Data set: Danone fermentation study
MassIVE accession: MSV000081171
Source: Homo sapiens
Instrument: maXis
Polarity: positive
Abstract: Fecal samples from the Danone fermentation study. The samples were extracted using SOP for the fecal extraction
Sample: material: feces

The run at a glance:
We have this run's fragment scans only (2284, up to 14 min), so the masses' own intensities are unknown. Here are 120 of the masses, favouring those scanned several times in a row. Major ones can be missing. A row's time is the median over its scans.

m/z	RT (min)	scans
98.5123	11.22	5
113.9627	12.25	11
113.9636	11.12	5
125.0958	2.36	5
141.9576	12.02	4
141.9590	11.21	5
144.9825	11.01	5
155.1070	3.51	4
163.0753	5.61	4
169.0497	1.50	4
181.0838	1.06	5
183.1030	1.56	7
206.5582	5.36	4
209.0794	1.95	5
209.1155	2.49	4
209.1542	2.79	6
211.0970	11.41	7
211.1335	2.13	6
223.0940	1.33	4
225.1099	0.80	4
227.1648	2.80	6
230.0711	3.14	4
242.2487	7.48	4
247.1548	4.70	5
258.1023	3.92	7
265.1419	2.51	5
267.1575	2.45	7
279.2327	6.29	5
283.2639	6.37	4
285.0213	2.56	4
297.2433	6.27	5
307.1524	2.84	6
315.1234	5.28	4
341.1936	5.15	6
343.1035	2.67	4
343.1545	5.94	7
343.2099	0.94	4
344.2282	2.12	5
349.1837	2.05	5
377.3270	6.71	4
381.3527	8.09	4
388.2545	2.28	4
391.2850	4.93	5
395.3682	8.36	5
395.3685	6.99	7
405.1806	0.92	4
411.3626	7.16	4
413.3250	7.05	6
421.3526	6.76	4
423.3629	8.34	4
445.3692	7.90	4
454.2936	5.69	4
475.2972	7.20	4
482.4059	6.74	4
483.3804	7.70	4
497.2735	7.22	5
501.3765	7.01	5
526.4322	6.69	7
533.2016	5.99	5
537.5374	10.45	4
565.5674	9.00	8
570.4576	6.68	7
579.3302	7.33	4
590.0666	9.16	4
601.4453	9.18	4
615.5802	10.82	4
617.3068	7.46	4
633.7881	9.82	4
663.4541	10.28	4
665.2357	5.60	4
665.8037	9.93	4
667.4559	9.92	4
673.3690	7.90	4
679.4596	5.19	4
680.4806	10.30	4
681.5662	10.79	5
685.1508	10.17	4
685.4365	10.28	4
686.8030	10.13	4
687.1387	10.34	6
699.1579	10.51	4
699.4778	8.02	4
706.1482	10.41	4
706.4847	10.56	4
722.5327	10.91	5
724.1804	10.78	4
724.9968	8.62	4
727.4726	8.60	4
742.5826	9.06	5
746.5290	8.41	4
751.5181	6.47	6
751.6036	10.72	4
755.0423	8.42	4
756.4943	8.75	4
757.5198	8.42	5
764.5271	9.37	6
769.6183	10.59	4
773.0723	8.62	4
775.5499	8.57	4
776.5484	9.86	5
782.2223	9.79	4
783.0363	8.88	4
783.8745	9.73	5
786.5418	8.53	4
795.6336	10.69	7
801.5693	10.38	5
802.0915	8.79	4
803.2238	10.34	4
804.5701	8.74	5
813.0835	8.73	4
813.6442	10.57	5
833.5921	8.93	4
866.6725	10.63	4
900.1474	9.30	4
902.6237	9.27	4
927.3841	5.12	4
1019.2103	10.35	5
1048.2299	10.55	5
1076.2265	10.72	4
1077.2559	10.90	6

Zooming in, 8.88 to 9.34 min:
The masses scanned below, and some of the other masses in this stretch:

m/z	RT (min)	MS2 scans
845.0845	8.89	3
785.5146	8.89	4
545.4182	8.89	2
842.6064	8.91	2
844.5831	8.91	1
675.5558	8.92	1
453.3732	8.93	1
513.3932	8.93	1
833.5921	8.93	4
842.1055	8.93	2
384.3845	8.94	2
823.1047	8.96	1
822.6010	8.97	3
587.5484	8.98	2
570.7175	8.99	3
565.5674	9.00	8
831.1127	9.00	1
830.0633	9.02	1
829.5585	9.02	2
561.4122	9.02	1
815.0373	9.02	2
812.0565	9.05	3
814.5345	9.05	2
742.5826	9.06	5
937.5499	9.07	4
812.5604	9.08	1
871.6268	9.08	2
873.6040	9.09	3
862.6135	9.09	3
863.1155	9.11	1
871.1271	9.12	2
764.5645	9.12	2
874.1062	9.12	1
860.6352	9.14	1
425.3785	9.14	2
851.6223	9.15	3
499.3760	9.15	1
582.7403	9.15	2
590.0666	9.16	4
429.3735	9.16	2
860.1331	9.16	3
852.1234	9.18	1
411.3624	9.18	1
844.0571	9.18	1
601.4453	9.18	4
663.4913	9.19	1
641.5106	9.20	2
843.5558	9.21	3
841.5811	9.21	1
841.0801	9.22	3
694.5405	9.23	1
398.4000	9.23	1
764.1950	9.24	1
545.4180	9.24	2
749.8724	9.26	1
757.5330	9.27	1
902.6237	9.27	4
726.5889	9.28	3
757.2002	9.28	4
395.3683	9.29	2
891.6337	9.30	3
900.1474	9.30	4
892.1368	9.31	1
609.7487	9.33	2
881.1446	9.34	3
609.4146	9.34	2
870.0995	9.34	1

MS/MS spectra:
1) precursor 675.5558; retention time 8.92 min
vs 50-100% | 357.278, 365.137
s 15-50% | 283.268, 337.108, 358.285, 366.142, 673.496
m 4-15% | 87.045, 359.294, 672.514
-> Best ion formula, uncertain: C42H75O6+.

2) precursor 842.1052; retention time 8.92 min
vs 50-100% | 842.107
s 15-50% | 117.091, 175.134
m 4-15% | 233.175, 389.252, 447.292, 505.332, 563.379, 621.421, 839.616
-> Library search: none. No formula scored well.

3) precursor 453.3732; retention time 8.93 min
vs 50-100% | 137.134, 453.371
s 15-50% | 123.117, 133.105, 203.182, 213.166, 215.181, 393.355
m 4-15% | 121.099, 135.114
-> The ion is C31H49O2+. This scan alone may not settle the call.

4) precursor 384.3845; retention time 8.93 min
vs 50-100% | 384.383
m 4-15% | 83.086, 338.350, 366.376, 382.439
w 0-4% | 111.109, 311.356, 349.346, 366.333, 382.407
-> Best ion formula, uncertain: C24H50NO2+.

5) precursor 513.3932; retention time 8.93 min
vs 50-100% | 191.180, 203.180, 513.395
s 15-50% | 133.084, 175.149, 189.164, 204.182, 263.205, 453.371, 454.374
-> The ion is C33H53O4+. This scan alone may not settle the call.
Peak assignments: m/z 189.164 C14H21+ | m/z 191.180 C14H23+ | m/z 203.180 C15H23+ | m/z 453.371 C31H49O2+ (C2H4O2 lost) | m/z 513.395 precursor

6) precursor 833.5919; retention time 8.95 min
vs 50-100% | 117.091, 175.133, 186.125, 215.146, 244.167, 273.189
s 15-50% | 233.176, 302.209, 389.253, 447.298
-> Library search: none. No formula scored well.

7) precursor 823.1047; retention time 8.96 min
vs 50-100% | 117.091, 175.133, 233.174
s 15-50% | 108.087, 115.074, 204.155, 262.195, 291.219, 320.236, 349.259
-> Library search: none. No formula scored well.

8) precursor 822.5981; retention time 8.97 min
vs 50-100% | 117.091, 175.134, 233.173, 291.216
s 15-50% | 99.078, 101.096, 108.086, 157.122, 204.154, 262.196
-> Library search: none. No formula scored well. Fragments with one fitting formula: 157.122 C9H17O2+, 117.091 C6H13O2+.

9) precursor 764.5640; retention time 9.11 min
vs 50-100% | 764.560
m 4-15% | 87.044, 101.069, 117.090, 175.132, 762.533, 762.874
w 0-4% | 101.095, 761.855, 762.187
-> Best ion formula, uncertain: C42H79NNaO9+. This ion alone may not settle the call.

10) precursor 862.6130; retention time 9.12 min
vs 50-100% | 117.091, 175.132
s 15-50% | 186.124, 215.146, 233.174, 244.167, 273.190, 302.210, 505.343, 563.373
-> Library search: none. No formula scored well. Fragments with one fitting formula: 117.091 C6H13O2+.

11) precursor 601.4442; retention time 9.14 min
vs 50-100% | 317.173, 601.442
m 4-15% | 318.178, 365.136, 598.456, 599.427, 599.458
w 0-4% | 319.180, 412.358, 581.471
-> Best ion formula, uncertain: C37H61O6+. This scan alone may not settle the call.
Peak assignments: m/z 317.173 C19H25O4+ | m/z 601.442 precursor

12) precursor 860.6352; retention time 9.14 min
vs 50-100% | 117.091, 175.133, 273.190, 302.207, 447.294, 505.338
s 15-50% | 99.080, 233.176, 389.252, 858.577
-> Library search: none. No formula scored well. Fragments with one fitting formula: 99.080 C6H11O+.

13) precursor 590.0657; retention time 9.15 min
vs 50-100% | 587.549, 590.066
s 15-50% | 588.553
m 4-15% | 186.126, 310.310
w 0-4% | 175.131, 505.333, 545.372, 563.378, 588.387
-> Likely inorganic or metal-containing ion.

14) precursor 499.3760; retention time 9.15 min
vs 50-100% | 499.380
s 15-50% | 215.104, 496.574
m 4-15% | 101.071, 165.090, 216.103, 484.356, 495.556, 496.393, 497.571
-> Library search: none. No formula scored well. Fragments with one fitting formula: 101.071 C4H9N2O+.

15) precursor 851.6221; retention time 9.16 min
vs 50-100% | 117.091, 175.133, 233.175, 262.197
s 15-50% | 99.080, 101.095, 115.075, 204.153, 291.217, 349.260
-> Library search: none. No formula scored well. Fragments with one fitting formula: 115.075 C6H11O2+.

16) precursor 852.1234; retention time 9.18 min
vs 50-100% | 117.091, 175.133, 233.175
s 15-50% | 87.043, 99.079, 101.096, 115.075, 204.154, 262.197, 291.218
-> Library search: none. No formula scored well. Fragments with one fitting formula: 87.043 C4H7O2+.

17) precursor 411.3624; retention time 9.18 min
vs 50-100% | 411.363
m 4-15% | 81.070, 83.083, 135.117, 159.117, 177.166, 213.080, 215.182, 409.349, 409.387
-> The ion is C29H47O+. This scan alone may not settle the call.

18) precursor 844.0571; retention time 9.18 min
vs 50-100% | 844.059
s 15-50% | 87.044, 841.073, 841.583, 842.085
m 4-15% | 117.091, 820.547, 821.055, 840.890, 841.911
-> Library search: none. No formula scored well. Fragments with one fitting formula: 117.091 C6H13O2+, 87.044 C4H7O2+.

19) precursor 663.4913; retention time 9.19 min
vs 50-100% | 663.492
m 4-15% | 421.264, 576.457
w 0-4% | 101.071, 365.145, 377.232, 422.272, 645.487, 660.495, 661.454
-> Best ion formula, uncertain: C36H68N2NaO7+.

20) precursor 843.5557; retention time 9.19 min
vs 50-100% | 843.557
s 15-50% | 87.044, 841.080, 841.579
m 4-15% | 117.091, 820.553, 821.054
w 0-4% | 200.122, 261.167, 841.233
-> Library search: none. No formula scored well. Fragments with one fitting formula: 117.091 C6H13O2+, 87.044 C4H7O2+.

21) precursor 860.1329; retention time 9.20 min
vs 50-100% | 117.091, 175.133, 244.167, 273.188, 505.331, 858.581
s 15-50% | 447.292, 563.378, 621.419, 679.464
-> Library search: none. No formula scored well.

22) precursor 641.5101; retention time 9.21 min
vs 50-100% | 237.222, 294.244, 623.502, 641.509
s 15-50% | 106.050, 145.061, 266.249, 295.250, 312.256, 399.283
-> C36H69N2O7+; most likely C36H68N2O7 as [M+H]+. No structure assigned.
Peak assignments: m/z 106.050 C3H8NO3+ | m/z 145.061 C5H9N2O3+ | m/z 237.222 C16H29O+ | m/z 294.244 C18H32NO2+ | m/z 312.256 C21H32N2+• | m/z 399.283 C21H39N2O5+ | m/z 641.509 precursor
Possible structures for C36H68N2O7 [M+H]+ (probability): Topostin D (D640), CCCCCCCCCCCCCC(CC(=O)NCC(=O)NC(CO)C(=O)O)OC(=O)CCCCCCCCCCCC(C)C (14%) | CC(C)CCCCCCCCCCCC(=O)OC(CCCCCCCCCCC(C)C)CC(=O)NCC(=O)NC(CO)C(=O)O (14%) | NAGlySer 15:0/16:0, CCCCCCCCCCCCCCC(=O)OC(CCCCCCCC)CCCCCCC(=O)NCC(=O)NC(CO)C(=O)O (4%) | something else (68%)

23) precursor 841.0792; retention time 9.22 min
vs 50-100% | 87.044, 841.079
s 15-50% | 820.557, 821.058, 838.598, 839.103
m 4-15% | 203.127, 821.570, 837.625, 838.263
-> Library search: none. No formula scored well. Fragments with one fitting formula: 87.044 C4H7O2+.

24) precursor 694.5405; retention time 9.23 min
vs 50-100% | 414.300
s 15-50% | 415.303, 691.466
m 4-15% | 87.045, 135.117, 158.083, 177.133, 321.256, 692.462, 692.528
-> Best ion formula, uncertain: C44H72NO5+.

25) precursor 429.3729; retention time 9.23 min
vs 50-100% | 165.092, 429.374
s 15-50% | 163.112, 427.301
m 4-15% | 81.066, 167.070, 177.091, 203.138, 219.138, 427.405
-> Best ion formula, uncertain: C29H49O2+.

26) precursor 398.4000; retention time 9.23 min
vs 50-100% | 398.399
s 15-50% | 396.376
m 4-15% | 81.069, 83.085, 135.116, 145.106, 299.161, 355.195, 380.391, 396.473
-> Best ion formula, uncertain: C25H52NO2+. This scan alone may not settle the call.

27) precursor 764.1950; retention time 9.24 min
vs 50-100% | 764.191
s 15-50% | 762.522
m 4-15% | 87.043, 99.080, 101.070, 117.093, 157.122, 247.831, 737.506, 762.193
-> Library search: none. No formula scored well. Fragments with one fitting formula: 157.122 C9H17O2+.

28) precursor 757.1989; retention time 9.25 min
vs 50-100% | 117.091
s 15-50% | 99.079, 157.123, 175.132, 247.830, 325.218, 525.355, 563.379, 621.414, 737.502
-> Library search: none. No formula scored well. Fragments with one fitting formula: 157.123 C9H17O2+, 117.091 C6H13O2+.

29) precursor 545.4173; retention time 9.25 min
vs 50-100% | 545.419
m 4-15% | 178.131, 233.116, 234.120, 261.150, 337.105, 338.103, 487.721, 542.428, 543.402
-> Best ion formula, uncertain: C34H57O5+. This scan alone may not settle the call.

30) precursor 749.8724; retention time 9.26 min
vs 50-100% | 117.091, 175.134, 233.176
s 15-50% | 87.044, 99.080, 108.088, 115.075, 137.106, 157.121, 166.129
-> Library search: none. No formula scored well. Fragments with one fitting formula: 137.106 C8H13N2+, 87.044 C4H7O2+.

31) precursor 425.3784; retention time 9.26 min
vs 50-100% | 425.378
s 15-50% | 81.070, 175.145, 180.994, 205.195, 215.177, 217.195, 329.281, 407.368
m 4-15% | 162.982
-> The ion is C30H49O+.

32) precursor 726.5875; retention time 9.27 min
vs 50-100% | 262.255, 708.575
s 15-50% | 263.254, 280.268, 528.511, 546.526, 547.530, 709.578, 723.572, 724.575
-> The ion is C42H80NO8+.

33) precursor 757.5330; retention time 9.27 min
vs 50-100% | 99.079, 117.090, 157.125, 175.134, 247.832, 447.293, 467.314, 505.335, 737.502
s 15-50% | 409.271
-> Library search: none. No formula scored well.

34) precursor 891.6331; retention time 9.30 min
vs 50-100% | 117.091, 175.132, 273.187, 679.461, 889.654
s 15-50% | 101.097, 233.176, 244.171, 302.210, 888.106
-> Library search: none. No formula scored well. Fragments with one fitting formula: 101.097 C6H13O+.

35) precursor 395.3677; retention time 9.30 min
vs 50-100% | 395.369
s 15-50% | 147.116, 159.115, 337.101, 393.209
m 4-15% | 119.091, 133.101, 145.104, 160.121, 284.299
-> The ion is C29H47+. This scan alone may not settle the call.

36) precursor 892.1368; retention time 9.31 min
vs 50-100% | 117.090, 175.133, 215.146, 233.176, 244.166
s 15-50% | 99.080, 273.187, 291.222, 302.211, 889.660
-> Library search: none. No formula scored well.

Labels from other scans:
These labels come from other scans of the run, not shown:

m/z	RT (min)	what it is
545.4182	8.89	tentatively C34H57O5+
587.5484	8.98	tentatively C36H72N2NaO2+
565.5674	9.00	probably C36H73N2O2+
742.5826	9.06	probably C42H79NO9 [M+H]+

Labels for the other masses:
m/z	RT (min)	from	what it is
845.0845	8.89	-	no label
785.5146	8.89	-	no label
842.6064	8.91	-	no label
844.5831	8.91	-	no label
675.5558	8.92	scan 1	tentatively C42H75O6+
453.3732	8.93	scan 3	probably C31H49O2+
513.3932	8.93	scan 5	probably C33H53O4+
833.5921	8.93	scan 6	no label
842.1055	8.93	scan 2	no label
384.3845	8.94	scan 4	tentatively C24H50NO2+
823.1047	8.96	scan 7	no label
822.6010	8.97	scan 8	no label
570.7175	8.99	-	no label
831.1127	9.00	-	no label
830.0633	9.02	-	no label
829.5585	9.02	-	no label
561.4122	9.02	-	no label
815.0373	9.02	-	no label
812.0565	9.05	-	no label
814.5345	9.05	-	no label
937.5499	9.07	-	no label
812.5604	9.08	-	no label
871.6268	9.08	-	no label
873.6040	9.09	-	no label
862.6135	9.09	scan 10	no label
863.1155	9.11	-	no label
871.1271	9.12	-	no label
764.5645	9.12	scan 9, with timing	probably [M+Na]+ of the molecule that gives 742.5826 (C42H79NO9)
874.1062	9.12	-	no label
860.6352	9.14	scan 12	no label
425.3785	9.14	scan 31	probably C30H49O+
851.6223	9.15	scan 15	no label
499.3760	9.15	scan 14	no label
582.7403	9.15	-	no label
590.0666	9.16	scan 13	probably an inorganic or metal-containing ion
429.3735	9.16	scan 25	tentatively C29H49O2+
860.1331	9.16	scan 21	no label
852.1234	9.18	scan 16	no label
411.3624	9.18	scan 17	probably C29H47O+
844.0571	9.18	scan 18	no label
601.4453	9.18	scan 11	tentatively C37H61O6+
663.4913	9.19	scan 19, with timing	probably [M+Na]+ of the molecule that gives 641.5106 (C36H68N2O7)
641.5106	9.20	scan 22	probably C36H68N2O7 [M+H]+
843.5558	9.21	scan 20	no label
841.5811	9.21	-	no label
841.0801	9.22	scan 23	no label
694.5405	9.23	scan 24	tentatively C44H72NO5+
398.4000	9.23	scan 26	tentatively C25H52NO2+
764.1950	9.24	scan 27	no label
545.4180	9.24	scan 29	tentatively C34H57O5+
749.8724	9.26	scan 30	no label
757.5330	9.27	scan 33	no label
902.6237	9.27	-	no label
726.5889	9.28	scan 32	probably C42H80NO8+
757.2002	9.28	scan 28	no label
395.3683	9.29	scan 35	probably C29H47+
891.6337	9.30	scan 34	no label
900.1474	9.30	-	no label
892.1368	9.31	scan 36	no label
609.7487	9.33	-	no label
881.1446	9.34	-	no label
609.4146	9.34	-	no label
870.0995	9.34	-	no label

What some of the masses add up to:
- At 9.06 min, 2 masses probably come from one molecule, C42H79NO9: 742.5826 [M+H]+ and 764.5645 [M+Na]+.
- At 9.20 min, 2 masses probably come from one molecule, C36H68N2O7: 641.5106 [M+H]+ and 663.4913 [M+Na]+.